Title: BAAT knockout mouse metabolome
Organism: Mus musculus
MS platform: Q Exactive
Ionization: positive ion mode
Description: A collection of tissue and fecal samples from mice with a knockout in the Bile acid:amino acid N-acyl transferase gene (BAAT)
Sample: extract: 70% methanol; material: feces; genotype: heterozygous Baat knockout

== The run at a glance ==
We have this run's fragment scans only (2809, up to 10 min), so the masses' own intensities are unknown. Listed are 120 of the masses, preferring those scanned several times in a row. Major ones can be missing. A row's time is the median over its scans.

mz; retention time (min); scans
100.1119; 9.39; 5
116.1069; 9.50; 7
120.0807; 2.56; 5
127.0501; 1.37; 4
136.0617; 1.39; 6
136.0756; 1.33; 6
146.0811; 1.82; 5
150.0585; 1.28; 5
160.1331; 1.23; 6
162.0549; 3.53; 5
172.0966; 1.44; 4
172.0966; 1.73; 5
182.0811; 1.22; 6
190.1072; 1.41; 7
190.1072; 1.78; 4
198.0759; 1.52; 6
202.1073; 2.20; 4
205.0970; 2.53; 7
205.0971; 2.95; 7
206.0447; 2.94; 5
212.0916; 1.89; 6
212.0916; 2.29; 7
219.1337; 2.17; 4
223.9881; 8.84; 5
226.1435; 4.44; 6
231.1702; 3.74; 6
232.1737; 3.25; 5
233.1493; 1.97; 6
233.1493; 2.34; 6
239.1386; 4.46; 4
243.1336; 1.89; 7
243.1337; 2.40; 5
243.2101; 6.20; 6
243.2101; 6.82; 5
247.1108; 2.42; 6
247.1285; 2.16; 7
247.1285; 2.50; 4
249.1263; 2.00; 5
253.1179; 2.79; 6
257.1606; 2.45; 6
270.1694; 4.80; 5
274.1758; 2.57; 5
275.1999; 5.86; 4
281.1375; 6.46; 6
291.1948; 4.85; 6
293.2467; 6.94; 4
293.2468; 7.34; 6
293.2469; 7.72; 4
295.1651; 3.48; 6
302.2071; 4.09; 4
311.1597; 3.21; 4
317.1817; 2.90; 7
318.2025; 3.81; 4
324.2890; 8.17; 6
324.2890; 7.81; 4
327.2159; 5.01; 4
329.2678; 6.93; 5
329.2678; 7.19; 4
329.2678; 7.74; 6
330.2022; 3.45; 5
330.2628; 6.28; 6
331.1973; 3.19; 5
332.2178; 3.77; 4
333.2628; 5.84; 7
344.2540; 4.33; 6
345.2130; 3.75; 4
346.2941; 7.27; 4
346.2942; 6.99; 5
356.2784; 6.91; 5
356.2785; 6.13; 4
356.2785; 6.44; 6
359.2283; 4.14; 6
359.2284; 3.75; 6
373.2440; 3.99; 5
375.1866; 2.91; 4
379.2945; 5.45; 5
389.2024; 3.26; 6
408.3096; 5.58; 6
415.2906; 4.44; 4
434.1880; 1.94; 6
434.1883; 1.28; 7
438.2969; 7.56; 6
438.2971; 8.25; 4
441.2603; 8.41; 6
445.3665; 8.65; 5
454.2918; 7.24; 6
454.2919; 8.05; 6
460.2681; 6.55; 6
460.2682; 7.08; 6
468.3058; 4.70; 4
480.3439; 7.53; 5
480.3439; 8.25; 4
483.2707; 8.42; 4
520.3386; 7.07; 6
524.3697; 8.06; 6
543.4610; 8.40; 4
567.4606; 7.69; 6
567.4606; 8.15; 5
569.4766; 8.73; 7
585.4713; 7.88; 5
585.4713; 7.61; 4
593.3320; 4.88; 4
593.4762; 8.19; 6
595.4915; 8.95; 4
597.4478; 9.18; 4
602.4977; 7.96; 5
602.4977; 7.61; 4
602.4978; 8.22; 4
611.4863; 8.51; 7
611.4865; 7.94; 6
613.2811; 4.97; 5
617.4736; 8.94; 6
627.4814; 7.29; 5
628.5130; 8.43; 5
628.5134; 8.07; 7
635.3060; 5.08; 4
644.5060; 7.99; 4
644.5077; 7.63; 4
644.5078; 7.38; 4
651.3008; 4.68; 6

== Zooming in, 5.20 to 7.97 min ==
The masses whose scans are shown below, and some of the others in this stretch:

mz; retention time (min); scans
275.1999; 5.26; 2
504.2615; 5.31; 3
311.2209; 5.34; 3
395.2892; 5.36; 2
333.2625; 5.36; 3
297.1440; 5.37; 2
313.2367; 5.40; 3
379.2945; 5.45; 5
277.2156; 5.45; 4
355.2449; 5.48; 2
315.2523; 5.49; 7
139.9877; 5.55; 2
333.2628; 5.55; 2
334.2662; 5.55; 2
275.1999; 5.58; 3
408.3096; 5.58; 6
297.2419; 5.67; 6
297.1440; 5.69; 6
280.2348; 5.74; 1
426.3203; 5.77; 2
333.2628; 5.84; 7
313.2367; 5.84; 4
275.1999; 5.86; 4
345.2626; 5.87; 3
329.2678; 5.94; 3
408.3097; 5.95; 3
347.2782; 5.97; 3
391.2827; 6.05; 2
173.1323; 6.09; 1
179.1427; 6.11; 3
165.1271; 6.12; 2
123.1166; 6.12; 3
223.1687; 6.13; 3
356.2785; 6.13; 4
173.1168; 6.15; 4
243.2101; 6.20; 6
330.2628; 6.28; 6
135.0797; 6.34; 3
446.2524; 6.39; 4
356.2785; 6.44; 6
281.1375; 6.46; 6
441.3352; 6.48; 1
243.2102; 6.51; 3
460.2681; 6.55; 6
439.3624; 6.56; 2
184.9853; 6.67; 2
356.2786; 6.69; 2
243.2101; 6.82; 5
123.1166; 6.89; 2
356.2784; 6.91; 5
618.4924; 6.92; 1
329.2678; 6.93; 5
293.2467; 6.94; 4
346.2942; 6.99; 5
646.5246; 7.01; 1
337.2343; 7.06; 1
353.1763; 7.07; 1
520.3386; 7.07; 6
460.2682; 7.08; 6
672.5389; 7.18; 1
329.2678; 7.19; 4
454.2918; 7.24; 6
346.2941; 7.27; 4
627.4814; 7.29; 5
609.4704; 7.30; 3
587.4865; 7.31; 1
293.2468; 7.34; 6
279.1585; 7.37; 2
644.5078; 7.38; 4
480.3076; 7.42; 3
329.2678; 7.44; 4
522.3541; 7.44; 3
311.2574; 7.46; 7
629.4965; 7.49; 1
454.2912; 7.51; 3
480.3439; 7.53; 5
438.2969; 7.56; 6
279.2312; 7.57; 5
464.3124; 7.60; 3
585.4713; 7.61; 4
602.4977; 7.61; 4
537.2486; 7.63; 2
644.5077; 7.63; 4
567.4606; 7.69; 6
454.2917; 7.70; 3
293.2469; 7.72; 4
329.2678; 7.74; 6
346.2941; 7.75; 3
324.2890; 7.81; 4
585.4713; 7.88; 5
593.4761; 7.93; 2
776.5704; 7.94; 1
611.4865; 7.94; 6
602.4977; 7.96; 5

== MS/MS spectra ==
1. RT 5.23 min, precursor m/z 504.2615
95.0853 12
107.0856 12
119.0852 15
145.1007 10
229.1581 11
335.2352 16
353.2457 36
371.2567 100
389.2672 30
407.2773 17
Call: The ion is C24H42NO8S+.

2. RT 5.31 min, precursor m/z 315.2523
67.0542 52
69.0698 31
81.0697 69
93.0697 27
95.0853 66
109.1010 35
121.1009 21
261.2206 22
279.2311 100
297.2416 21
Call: Tentatively the lipid FA 18:1;O2 (C18H34O4, [M+H]+). Confidence 0.55.
Annotated peaks:
- m/z 297.2416 C18H33O3+ loss of H2O
- m/z 279.2311 C18H31O2+ loss of 2 H2O
- m/z 261.2206 C18H29O+ loss of 3 H2O
- m/z 121.1009 C9H13+
- m/z 109.1010 C8H13+
- m/z 95.0853 C7H11+
- m/z 93.0697 C7H9+
- m/z 81.0697 C6H9+
- m/z 69.0698 C5H9+
- m/z 67.0542 C5H7+

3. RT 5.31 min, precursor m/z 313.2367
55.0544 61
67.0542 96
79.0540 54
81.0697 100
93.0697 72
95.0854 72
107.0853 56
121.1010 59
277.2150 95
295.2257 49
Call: Neutral losses: H2O to 295.2257, 2 H2O to 277.2150. Small ions: 121.1010 C9H13+, 107.0853 C8H11+, 95.0854 C7H11+, 93.0697 C7H9+, 81.0697 C6H9+, 79.0540 C6H7+, 67.0542 C5H7+, 55.0544 C4H7+. No confident formula. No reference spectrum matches.

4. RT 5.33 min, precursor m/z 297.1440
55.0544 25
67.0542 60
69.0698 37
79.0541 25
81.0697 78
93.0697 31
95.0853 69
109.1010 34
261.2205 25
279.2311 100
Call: Ion C14H21N2O5+, likely [M+H]+ of C14H20N2O5; structure open. Confidence 0.89. Likely class: Carboxylic acids and derivatives. This scan alone may not settle the call.
Annotated peaks:
- m/z 109.1010 C8H13+
- m/z 95.0853 C7H11+
- m/z 93.0697 C7H9+
- m/z 81.0697 C6H9+
- m/z 79.0541 C6H7+
- m/z 69.0698 C5H9+
- m/z 67.0542 C5H7+
- m/z 55.0544 C4H7+
Ranked candidates for C14H20N2O5 [M+H]+:
- 0.09 CC(=O)NC(CCCCn1cc(O)c(=O)cc1C)C(=O)O (in silico)
- 0.06 CC(=O)NC(CCCCn1ccc(=O)c(O)c1C)C(=O)O (in silico)
- 0.85 not listed

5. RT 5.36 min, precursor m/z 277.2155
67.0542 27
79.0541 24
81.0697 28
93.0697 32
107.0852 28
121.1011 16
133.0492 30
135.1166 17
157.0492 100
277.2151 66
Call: The ion is C18H29O2+. Confidence 1.00.
Annotated peaks:
- m/z 277.2151 precursor
- m/z 135.1166 C10H15+
- m/z 121.1011 C9H13+
- m/z 107.0852 C8H11+
- m/z 93.0697 C7H9+
- m/z 81.0697 C6H9+
- m/z 79.0541 C6H7+
- m/z 67.0542 C5H7+

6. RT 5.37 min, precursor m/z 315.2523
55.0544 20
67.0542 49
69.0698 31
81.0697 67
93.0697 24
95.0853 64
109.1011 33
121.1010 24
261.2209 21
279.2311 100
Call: Tentatively the lipid FA 18:1;O2 (C18H34O4, [M+H]+). Confidence 0.55.
Annotated peaks:
- m/z 279.2311 C18H31O2+ loss of 2 H2O
- m/z 261.2209 C18H29O+ loss of 3 H2O
- m/z 121.1010 C9H13+
- m/z 109.1011 C8H13+
- m/z 95.0853 C7H11+
- m/z 93.0697 C7H9+
- m/z 81.0697 C6H9+
- m/z 69.0698 C5H9+
- m/z 67.0542 C5H7+
- m/z 55.0544 C4H7+

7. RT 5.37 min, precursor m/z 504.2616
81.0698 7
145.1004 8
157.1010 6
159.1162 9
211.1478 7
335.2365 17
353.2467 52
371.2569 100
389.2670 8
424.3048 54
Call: The ion is C24H42NO8S+.

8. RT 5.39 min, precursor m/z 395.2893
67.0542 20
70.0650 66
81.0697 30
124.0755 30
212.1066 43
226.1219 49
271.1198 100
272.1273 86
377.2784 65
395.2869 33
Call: Best ion formula, uncertain: C22H39N2O4+. Confidence 0.74.
Annotated peaks:
- m/z 395.2869 precursor
- m/z 377.2784 C22H37N2O3+ loss of H2O
- m/z 212.1066 C14H14NO+
- m/z 124.0755 C7H10NO+
- m/z 81.0697 C6H9+
- m/z 70.0650 C4H8N+
- m/z 67.0542 C5H7+

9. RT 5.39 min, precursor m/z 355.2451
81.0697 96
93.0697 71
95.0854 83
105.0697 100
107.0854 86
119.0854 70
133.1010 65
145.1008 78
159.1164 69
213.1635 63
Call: Small ions: 159.1164 C12H15+, 145.1008 C11H13+, 133.1010 C10H13+, 119.0854 C9H11+, 107.0854 C8H11+, 105.0697 C8H9+, 95.0854 C7H11+, 93.0697 C7H9+, 81.0697 C6H9+. Tentative formulas, best first: C18H36NaO5+, score 0.11. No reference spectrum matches.

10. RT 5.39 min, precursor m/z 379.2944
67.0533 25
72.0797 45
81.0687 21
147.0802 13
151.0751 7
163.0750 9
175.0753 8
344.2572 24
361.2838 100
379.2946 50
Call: Ion C22H39N2O3+, likely [M+H]+ of C22H38N2O3; structure open. Confidence 0.74.
Annotated peaks:
- m/z 379.2946 precursor
- m/z 361.2838 C22H37N2O2+ loss of H2O
- m/z 344.2572 C22H34NO2+ loss of H2O + NH3
- m/z 175.0753 C11H11O2+
- m/z 163.0750 C10H11O2+
- m/z 151.0751 C9H11O2+
- m/z 147.0802 C10H11O+
- m/z 72.0797 C4H10N+
- m/z 67.0533 C5H7+

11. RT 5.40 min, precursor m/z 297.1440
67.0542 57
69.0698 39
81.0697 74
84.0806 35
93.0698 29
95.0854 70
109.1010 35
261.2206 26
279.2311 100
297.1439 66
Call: Ion C14H21N2O5+, likely [M+H]+ of C14H20N2O5; structure open. Confidence 0.88. Likely class: Carboxylic acids and derivatives. This scan alone may not settle the call.
Annotated peaks:
- m/z 297.1439 precursor
- m/z 109.1010 C8H13+
- m/z 95.0854 C7H11+
- m/z 93.0698 C7H9+
- m/z 84.0806 C5H10N+
- m/z 81.0697 C6H9+
- m/z 69.0698 C5H9+
- m/z 67.0542 C5H7+
Ranked candidates for C14H20N2O5 [M+H]+:
- 0.09 CC(=O)NC(CCCCn1cc(O)c(=O)cc1C)C(=O)O (in silico)
- 0.06 CC(=O)NC(CCCCn1ccc(=O)c(O)c1C)C(=O)O (in silico)
- 0.85 not listed

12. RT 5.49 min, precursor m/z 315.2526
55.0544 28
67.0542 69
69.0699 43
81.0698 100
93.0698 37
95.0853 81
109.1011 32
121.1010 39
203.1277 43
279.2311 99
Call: Tentatively the lipid FA 18:1;O2 (C18H34O4, [M+H]+). Confidence 0.55.
Annotated peaks:
- m/z 279.2311 C18H31O2+ loss of 2 H2O
- m/z 203.1277 C10H19O4+
- m/z 121.1010 C9H13+
- m/z 109.1011 C8H13+
- m/z 95.0853 C7H11+
- m/z 93.0698 C7H9+
- m/z 81.0698 C6H9+
- m/z 69.0699 C5H9+
- m/z 67.0542 C5H7+
- m/z 55.0544 C4H7+

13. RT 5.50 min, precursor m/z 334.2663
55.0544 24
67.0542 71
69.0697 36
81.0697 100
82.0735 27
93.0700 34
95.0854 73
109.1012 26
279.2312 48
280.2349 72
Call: Ion C18H37O5+, likely [M+H]+ of C18H36O5; structure open. Confidence 0.90. Likely class: Fatty Acyls. What was isolated is the M+1 isotope of that ion.

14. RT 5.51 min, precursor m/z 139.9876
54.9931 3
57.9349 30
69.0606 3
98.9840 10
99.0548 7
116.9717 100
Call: Reads as inorganic or metal-containing ion. This scan alone may not settle the call. Confidence 0.78.

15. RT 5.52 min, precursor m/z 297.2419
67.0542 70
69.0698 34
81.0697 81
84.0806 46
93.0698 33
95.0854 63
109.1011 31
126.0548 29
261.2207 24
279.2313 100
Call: Neutral losses: H2O to 279.2313, 2 H2O to 261.2207. Small ions: 109.1011 C8H13+, 95.0854 C7H11+, 93.0698 C7H9+, 84.0806 C5H10N+, 81.0697 C6H9+, 69.0698 C5H9+, 67.0542 C5H7+. Commonly read as 84.0806 (lysine or pipecolate immonium), though other structures fit. No confident formula. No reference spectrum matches.

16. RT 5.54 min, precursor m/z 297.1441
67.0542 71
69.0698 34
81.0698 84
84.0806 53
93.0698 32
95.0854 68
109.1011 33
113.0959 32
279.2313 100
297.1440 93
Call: Ion C14H21N2O5+, likely [M+H]+ of C14H20N2O5; structure open. This scan alone may not settle the call. Confidence 0.89.
Annotated peaks:
- m/z 297.1440 precursor
- m/z 113.0959 C7H13O+
- m/z 109.1011 C8H13+
- m/z 95.0854 C7H11+
- m/z 93.0698 C7H9+
- m/z 84.0806 C5H10N+
- m/z 81.0698 C6H9+
- m/z 69.0698 C5H9+
- m/z 67.0542 C5H7+
Ranked candidates for C14H20N2O5 [M+H]+:
- 0.09 CC(=O)NC(CCCCn1cc(O)c(=O)cc1C)C(=O)O (in silico)
- 0.06 CC(=O)NC(CCCCn1ccc(=O)c(O)c1C)C(=O)O (in silico)
- 0.85 not listed

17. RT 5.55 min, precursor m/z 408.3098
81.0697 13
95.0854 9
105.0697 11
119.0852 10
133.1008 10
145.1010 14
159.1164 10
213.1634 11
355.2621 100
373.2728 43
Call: [M+NH4]+ of C24H38O4; a weak lead is 7alpha-hydroxy-3-oxo-5beta-cholan-24-oate, CC(CCC(=O)O)C1CCC2C3C(O)CC4CC(=O)CCC4(C)C3CCC12C or something close to it. Confidence 0.67. Likely class: Steroids and steroid derivatives.
Annotated peaks:
- m/z 373.2728 C24H37O3+ loss of H2O + NH3
- m/z 355.2621 C24H35O2+ loss of 2 H2O + NH3
- m/z 213.1634 C16H21+
- m/z 159.1164 C12H15+
- m/z 145.1010 C11H13+
- m/z 133.1008 C10H13+
- m/z 119.0852 C9H11+
- m/z 105.0697 C8H9+
- m/z 95.0854 C7H11+
- m/z 81.0697 C6H9+

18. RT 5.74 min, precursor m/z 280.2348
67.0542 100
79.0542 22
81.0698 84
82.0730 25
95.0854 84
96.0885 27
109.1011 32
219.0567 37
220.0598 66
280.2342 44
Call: The ion is C18H31O2+. Confidence 0.98. Likely class: Fatty Acyls. What was isolated is the M+1 isotope of that ion.

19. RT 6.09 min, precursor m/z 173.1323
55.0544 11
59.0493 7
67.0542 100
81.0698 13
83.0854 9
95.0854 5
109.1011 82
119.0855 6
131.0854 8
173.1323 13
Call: The ion is C13H17+. Confidence 0.99.
Annotated peaks:
- m/z 173.1323 precursor
- m/z 131.0854 C10H11+ loss of C3H6
- m/z 119.0855 C9H11+ loss of C4H6
- m/z 109.1011 C8H13+ loss of C5H4
- m/z 95.0854 C7H11+ loss of C6H6
- m/z 83.0854 C6H11+ loss of C7H6
- m/z 81.0698 C6H9+ loss of C7H8
- m/z 67.0542 C5H7+
- m/z 55.0544 C4H7+

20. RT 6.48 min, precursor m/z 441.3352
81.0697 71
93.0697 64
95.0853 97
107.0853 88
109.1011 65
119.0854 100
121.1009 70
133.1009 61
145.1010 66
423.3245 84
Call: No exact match. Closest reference: Asiatic Acid, CC1CCC2(C(=O)O)CCC3(C)C(=CCC4C5(C)CC(O)C(O)C(C)(CO)C5CCC43C)C2C1C ([M+H-H2O]+ 471.3469), shifted by -30.0106 (-CH2O). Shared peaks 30, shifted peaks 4. That gives C29H45O3+. The scaffold is a hypothesis.
Annotated peaks:
- m/z 423.3245 C29H43O2+ loss of H2O
- m/z 145.1010 C11H13+
- m/z 133.1009 C10H13+
- m/z 121.1009 C9H13+
- m/z 119.0854 C9H11+
- m/z 109.1011 C8H13+
- m/z 107.0853 C8H11+
- m/z 95.0853 C7H11+
- m/z 93.0697 C7H9+
- m/z 81.0697 C6H9+

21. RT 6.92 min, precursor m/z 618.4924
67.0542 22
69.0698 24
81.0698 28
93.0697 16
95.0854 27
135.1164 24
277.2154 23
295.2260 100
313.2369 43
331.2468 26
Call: Best ion formula, uncertain: C34H68NO8+. Confidence 0.52.
Annotated peaks:
- m/z 331.2468 C18H35O5+
- m/z 313.2369 C18H33O4+
- m/z 295.2260 C18H31O3+
- m/z 277.2154 C18H29O2+
- m/z 135.1164 C10H15+
- m/z 95.0854 C7H11+
- m/z 93.0697 C7H9+
- m/z 81.0698 C6H9+
- m/z 69.0698 C5H9+
- m/z 67.0542 C5H7+

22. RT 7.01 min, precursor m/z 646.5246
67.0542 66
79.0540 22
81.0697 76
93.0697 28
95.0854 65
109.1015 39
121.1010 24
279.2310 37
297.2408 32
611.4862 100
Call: Ion C36H72NO8+, likely [M+NH4]+ of C36H68O8; structure open. Confidence 0.94. Likely class: Fatty Acyls.
Annotated peaks:
- m/z 611.4862 C36H67O7+ loss of H2O + NH3
- m/z 297.2408 C18H33O3+
- m/z 279.2310 C18H31O2+
- m/z 121.1010 C9H13+
- m/z 109.1015 C8H13+
- m/z 95.0854 C7H11+
- m/z 93.0697 C7H9+
- m/z 81.0697 C6H9+
- m/z 79.0540 C6H7+
- m/z 67.0542 C5H7+

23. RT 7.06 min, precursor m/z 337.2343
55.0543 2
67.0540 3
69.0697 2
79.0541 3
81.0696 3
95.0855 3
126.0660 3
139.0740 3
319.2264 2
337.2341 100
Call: [M+Na]+ of C18H34O4, probably Dibutyl sebacate, CCCCOC(=O)CCCCCCCCC(=O)OCCCC. This ion alone may not settle the call. Confidence 0.79.
Annotated peaks:
- m/z 337.2341 precursor
- m/z 95.0855 C7H11+
- m/z 81.0696 C6H9+
- m/z 79.0541 C6H7+
- m/z 69.0697 C5H9+
- m/z 67.0540 C5H7+
- m/z 55.0543 C4H7+

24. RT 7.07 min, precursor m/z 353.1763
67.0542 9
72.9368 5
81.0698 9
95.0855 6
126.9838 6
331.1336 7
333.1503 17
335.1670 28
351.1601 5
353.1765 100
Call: C20H22FN4O+ fits the precursor's mass; [M+H]+ of C20H21FN4O. Structure not assigned.
Annotated peaks:
- m/z 353.1765 precursor
- m/z 335.1670 C20H20FN4+ loss of H2O
- m/z 95.0855 C7H11+
- m/z 81.0698 C6H9+
- m/z 67.0542 C5H7+

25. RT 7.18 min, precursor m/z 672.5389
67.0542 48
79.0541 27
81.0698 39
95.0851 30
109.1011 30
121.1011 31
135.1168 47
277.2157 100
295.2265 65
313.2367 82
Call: Best ion formula, uncertain: C38H74NO8+. Confidence 0.76.
Annotated peaks:
- m/z 313.2367 C18H33O4+
- m/z 295.2265 C18H31O3+
- m/z 277.2157 C18H29O2+
- m/z 135.1168 C10H15+
- m/z 121.1011 C9H13+
- m/z 109.1011 C8H13+
- m/z 95.0851 C7H11+
- m/z 81.0698 C6H9+
- m/z 79.0541 C6H7+
- m/z 67.0542 C5H7+

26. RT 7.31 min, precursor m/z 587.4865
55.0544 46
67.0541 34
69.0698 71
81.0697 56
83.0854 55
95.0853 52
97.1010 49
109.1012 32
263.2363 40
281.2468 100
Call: Best ion formula, uncertain: C34H67O7+. Confidence 0.89. Likely class: Fatty Acyls.
Annotated peaks:
- m/z 281.2468 C18H33O2+
- m/z 263.2363 C18H31O+
- m/z 109.1012 C8H13+
- m/z 97.1010 C7H13+
- m/z 95.0853 C7H11+
- m/z 83.0854 C6H11+
- m/z 81.0697 C6H9+
- m/z 69.0698 C5H9+
- m/z 67.0541 C5H7+
- m/z 55.0544 C4H7+

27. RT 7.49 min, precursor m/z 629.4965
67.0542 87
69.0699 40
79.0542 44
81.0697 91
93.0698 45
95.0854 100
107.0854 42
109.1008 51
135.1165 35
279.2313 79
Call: The ion is C36H69O8+. Confidence 0.92. Likely class: Fatty Acyls.
Annotated peaks:
- m/z 279.2313 C18H31O2+
- m/z 135.1165 C10H15+
- m/z 109.1008 C8H13+
- m/z 107.0854 C8H11+
- m/z 95.0854 C7H11+
- m/z 93.0698 C7H9+
- m/z 81.0697 C6H9+
- m/z 79.0542 C6H7+
- m/z 69.0699 C5H9+
- m/z 67.0542 C5H7+

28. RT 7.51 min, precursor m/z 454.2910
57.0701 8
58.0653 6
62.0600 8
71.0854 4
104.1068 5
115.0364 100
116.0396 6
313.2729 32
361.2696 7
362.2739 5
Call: LPE 16:0, C21H44NO7P, [M+H]+; lysophosphatidylethanolamine by its class-specific fragments. Branching and the place of the chain on the backbone are not determined.
Annotated peaks:
- m/z 313.2729 C19H37O3+
- m/z 71.0854 C5H11+
- m/z 62.0600 C2H8NO+
- m/z 58.0653 C3H8N+
- m/z 57.0701 C4H9+

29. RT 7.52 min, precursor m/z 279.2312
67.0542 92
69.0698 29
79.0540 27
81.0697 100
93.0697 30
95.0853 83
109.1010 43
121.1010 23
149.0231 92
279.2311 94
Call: The ion is C18H31O2+. Confidence 1.00. Likely class: Fatty Acyls.
Annotated peaks:
- m/z 279.2311 precursor
- m/z 121.1010 C9H13+
- m/z 109.1010 C8H13+
- m/z 95.0853 C7H11+
- m/z 93.0697 C7H9+
- m/z 81.0697 C6H9+
- m/z 79.0540 C6H7+
- m/z 69.0698 C5H9+
- m/z 67.0542 C5H7+

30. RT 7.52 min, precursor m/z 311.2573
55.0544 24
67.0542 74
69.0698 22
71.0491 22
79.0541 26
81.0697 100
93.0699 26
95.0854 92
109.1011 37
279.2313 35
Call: The ion is C19H35O3+. Confidence 1.00. Likely class: Fatty Acyls.
Annotated peaks:
- m/z 279.2313 C18H31O2+ loss of CH4O
- m/z 109.1011 C8H13+
- m/z 95.0854 C7H11+
- m/z 93.0699 C7H9+
- m/z 81.0697 C6H9+
- m/z 79.0541 C6H7+
- m/z 71.0491 C4H7O+
- m/z 69.0698 C5H9+
- m/z 67.0542 C5H7+
- m/z 55.0544 C4H7+

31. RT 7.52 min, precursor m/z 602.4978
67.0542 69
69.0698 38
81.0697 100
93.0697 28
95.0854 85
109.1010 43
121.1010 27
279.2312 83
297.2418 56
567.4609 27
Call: The ion is C34H68NO7+. Confidence 0.94.
Annotated peaks:
- m/z 567.4609 C34H63O6+ loss of H2O + NH3
- m/z 297.2418 C18H33O3+
- m/z 279.2312 C18H31O2+
- m/z 121.1010 C9H13+
- m/z 109.1010 C8H13+
- m/z 95.0854 C7H11+
- m/z 93.0697 C7H9+
- m/z 81.0697 C6H9+
- m/z 69.0698 C5H9+
- m/z 67.0542 C5H7+

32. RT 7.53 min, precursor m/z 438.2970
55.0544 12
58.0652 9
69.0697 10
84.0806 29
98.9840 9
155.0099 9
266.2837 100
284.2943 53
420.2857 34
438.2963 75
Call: Tentative: LPE O-16:1 (C21H44NO6P, [M+H]+).
Annotated peaks:
- m/z 438.2963 precursor
- m/z 420.2857 C21H43NO5P+ loss of H2O
- m/z 284.2943 C18H38NO+
- m/z 266.2837 C18H36N+
- m/z 155.0099 C3H8O5P+
- m/z 98.9840 H4O4P+
- m/z 84.0806 C5H10N+

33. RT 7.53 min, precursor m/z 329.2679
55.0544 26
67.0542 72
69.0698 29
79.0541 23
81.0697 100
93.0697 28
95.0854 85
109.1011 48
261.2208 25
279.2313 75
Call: Ion C19H37O4+, likely [M+H]+ of C19H36O4; structure open. Confidence 0.87.
Annotated peaks:
- m/z 279.2313 C18H31O2+
- m/z 261.2208 C18H29O+
- m/z 109.1011 C8H13+
- m/z 95.0854 C7H11+
- m/z 93.0697 C7H9+
- m/z 81.0697 C6H9+
- m/z 79.0541 C6H7+
- m/z 69.0698 C5H9+
- m/z 67.0542 C5H7+
- m/z 55.0544 C4H7+

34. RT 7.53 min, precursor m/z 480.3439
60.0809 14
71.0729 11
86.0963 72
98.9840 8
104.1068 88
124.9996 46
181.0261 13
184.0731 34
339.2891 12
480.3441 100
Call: The ion is C24H51NO6P+. Confidence 1.00. Likely class: Glycerophospholipids.
Annotated peaks:
- m/z 480.3441 precursor
- m/z 339.2891 C21H39O3+
- m/z 184.0731 C5H15NO4P+
- m/z 181.0261 C5H10O5P+
- m/z 124.9996 C2H6O4P+
- m/z 104.1068 C5H14NO+
- m/z 98.9840 H4O4P+
- m/z 86.0963 C5H12N+
- m/z 60.0809 C3H10N+

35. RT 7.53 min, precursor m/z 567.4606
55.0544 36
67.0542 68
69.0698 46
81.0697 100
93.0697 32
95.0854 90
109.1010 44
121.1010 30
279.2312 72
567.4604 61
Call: Best ion formula, uncertain: C34H63O6+. Confidence 0.53.
Annotated peaks:
- m/z 567.4604 precursor
- m/z 279.2312 C18H31O2+
- m/z 121.1010 C9H13+
- m/z 109.1010 C8H13+
- m/z 95.0854 C7H11+
- m/z 93.0697 C7H9+
- m/z 81.0697 C6H9+
- m/z 69.0698 C5H9+
- m/z 67.0542 C5H7+
- m/z 55.0544 C4H7+

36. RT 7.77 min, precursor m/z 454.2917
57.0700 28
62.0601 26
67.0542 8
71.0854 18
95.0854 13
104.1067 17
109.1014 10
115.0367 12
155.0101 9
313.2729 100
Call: The ion is C21H45NO7P+. Confidence 1.00. Likely class: Glycerophospholipids.
Annotated peaks:
- m/z 313.2729 C19H37O3+
- m/z 155.0101 C3H8O5P+
- m/z 109.1014 C8H13+
- m/z 104.1067 C5H14NO+
- m/z 95.0854 C7H11+
- m/z 71.0854 C5H11+
- m/z 67.0542 C5H7+
- m/z 62.0601 C2H8NO+
- m/z 57.0700 C4H9+

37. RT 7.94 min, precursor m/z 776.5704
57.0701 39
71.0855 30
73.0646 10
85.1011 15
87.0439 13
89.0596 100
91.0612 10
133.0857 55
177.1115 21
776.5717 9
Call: Ion C38H82NO14+, likely [M+NH4]+ of C38H78O14; structure open. Confidence 0.91. Likely class: Organooxygen compounds.
Annotated peaks:
- m/z 776.5717 precursor
- m/z 177.1115 C8H17O4+
- m/z 133.0857 C6H13O3+
- m/z 89.0596 C4H9O2+
- m/z 87.0439 C4H7O2+
- m/z 85.1011 C6H13+
- m/z 73.0646 C4H9O+
- m/z 71.0855 C5H11+
- m/z 57.0701 C4H9+
Ranked candidates for C38H78O14 [M+NH4]+:
- 0.47 CCCCCCCCCCCCOCCOCCOCCOCCOCCOCCOCCOCCOCCOCCOCCOCCOCCO
- 0.53 not listed

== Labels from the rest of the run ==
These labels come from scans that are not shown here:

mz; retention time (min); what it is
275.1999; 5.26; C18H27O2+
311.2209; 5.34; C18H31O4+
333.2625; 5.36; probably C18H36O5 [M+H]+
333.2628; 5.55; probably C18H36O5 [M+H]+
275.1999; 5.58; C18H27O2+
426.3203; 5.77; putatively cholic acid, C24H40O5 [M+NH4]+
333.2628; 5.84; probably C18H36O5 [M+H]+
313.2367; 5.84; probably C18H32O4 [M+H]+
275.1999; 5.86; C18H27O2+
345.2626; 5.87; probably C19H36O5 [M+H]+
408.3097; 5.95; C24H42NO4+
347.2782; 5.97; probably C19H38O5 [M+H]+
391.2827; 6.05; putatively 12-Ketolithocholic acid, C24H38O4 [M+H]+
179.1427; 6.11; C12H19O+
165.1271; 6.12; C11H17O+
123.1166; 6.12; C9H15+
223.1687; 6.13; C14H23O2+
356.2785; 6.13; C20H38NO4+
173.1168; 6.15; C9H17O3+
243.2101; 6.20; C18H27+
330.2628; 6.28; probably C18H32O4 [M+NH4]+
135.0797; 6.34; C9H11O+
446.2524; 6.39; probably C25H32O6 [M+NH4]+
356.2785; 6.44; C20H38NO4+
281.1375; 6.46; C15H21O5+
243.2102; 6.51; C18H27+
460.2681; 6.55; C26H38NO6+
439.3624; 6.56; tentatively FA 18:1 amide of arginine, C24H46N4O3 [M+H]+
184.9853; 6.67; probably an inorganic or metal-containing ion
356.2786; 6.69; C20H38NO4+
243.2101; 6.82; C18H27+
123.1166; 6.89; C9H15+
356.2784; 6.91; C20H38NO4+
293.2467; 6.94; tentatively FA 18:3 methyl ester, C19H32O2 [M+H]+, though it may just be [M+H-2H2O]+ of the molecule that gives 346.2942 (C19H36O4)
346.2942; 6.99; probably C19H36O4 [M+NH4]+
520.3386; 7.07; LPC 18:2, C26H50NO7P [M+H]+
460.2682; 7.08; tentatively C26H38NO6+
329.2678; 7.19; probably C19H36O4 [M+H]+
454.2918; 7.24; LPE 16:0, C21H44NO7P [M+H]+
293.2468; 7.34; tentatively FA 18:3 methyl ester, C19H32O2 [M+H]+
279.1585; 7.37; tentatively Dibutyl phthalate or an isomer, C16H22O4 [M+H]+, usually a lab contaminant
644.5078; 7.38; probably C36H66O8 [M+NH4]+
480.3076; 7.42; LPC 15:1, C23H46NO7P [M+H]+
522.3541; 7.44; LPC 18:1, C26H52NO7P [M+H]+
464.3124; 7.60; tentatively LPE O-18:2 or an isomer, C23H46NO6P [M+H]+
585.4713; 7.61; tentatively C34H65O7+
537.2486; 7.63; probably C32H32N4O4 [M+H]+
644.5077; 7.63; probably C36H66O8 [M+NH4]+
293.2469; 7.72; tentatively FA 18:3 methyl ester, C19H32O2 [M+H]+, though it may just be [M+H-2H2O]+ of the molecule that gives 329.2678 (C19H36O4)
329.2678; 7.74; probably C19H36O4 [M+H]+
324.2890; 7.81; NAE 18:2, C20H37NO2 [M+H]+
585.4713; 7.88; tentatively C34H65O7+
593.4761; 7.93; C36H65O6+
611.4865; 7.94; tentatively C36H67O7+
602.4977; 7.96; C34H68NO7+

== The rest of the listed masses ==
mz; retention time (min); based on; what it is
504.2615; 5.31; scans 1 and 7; probably C24H42NO8S+
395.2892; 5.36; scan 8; tentatively C22H39N2O4+
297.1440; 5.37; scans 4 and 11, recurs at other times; probably C14H20N2O5 [M+H]+ (perhaps background, or a peak's tail)
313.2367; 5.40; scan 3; unlabelled
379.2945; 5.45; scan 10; probably C22H38N2O3 [M+H]+
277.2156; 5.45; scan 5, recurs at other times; C18H29O2+ (perhaps background, or a peak's tail)
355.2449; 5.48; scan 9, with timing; probably [M+Na]+ of the molecule that gives 333.2628 (C18H36O5)
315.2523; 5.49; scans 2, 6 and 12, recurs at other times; tentatively FA 18:1;O2, C18H34O4 [M+H]+ (perhaps background, or a peak's tail)
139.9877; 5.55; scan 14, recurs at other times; probably an inorganic or metal-containing ion (perhaps background, or a peak's tail)
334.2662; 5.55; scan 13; perhaps an isotope peak of C18H37O5+
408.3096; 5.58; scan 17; tentatively 7alpha-hydroxy-3-oxo-5beta-cholan-24-oate or an isomer, C24H38O4 [M+NH4]+
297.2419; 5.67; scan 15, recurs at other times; unlabelled (perhaps background, or a peak's tail)
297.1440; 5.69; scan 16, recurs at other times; probably C14H20N2O5 [M+H]+ (perhaps background, or a peak's tail)
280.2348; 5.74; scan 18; perhaps an isotope peak of C18H31O2+
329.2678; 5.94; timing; probably [M+H-H2O]+ of the molecule that gives 347.2782 (C19H38O5)
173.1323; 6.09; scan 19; C13H17+
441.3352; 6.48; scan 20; C29H45O3+
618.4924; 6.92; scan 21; tentatively C34H68NO8+
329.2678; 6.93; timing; probably [M+H]+ of the molecule that gives 346.2942 (C19H36O4)
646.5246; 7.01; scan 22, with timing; probably [2M+NH4]+ of the molecule that gives 337.2343 (likely Dibutyl sebacate), usually a lab contaminant
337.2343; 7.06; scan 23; likely Dibutyl sebacate, C18H34O4 [M+Na]+, usually a lab contaminant
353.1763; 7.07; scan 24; probably C20H21FN4O [M+H]+
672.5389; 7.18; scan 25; tentatively C38H74NO8+
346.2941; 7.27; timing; probably [M+NH4]+ of the molecule that gives 329.2678 (C19H36O4)
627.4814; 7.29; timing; probably [M+H]+ of the molecule that gives 644.5078 (C36H66O8)
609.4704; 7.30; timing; probably [M+H-H2O]+ of the molecule that gives 644.5078 (C36H66O8)
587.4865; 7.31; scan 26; tentatively C34H67O7+
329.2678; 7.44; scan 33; probably C19H36O4 [M+H]+
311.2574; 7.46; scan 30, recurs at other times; C19H35O3+ (perhaps background, or a peak's tail)
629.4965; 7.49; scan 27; C36H69O8+
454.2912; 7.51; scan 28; LPE 16:0, C21H44NO7P [M+H]+
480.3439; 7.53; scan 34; C24H51NO6P+
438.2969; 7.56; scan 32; tentatively LPE O-16:1 or an isomer, C21H44NO6P [M+H]+
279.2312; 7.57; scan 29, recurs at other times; C18H31O2+ (perhaps background, or a peak's tail)
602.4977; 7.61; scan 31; C34H68NO7+
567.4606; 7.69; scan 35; tentatively C34H63O6+
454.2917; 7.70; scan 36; C21H45NO7P+
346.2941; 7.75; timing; probably [M+NH4]+ of the molecule that gives 329.2678 (C19H36O4)
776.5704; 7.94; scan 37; probably C38H78O14 [M+NH4]+

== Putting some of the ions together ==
- At 5.55 min, 2 masses probably come from one molecule, C18H36O5: 333.2628 [M+H]+ and 355.2449 [M+Na]+.
- At 5.97 min, 2 masses probably come from one molecule, C19H38O5: 347.2782 [M+H]+ and 329.2678 [M+H-H2O]+.
- At 6.99 min, 2 masses probably come from one molecule, C19H36O4: 346.2942 [M+NH4]+ and 329.2678 [M+H]+.
- At 7.06 min, 2 masses probably come from one molecule, likely Dibutyl sebacate (C18H34O4), usually a lab contaminant: 337.2343 [M+Na]+ and 646.5246 [2M+NH4]+.
- At 7.19 min, 2 masses probably come from one molecule, C19H36O4: 329.2678 [M+H]+ and 346.2941 [M+NH4]+.
- At 7.38 min, 3 masses probably come from one molecule, C36H66O8: 644.5078 [M+NH4]+, 627.4814 [M+H]+ and 609.4704 [M+H-H2O]+.
- At 7.74 min, 2 masses probably come from one molecule, C19H36O4: 329.2678 [M+H]+ and 346.2941 [M+NH4]+.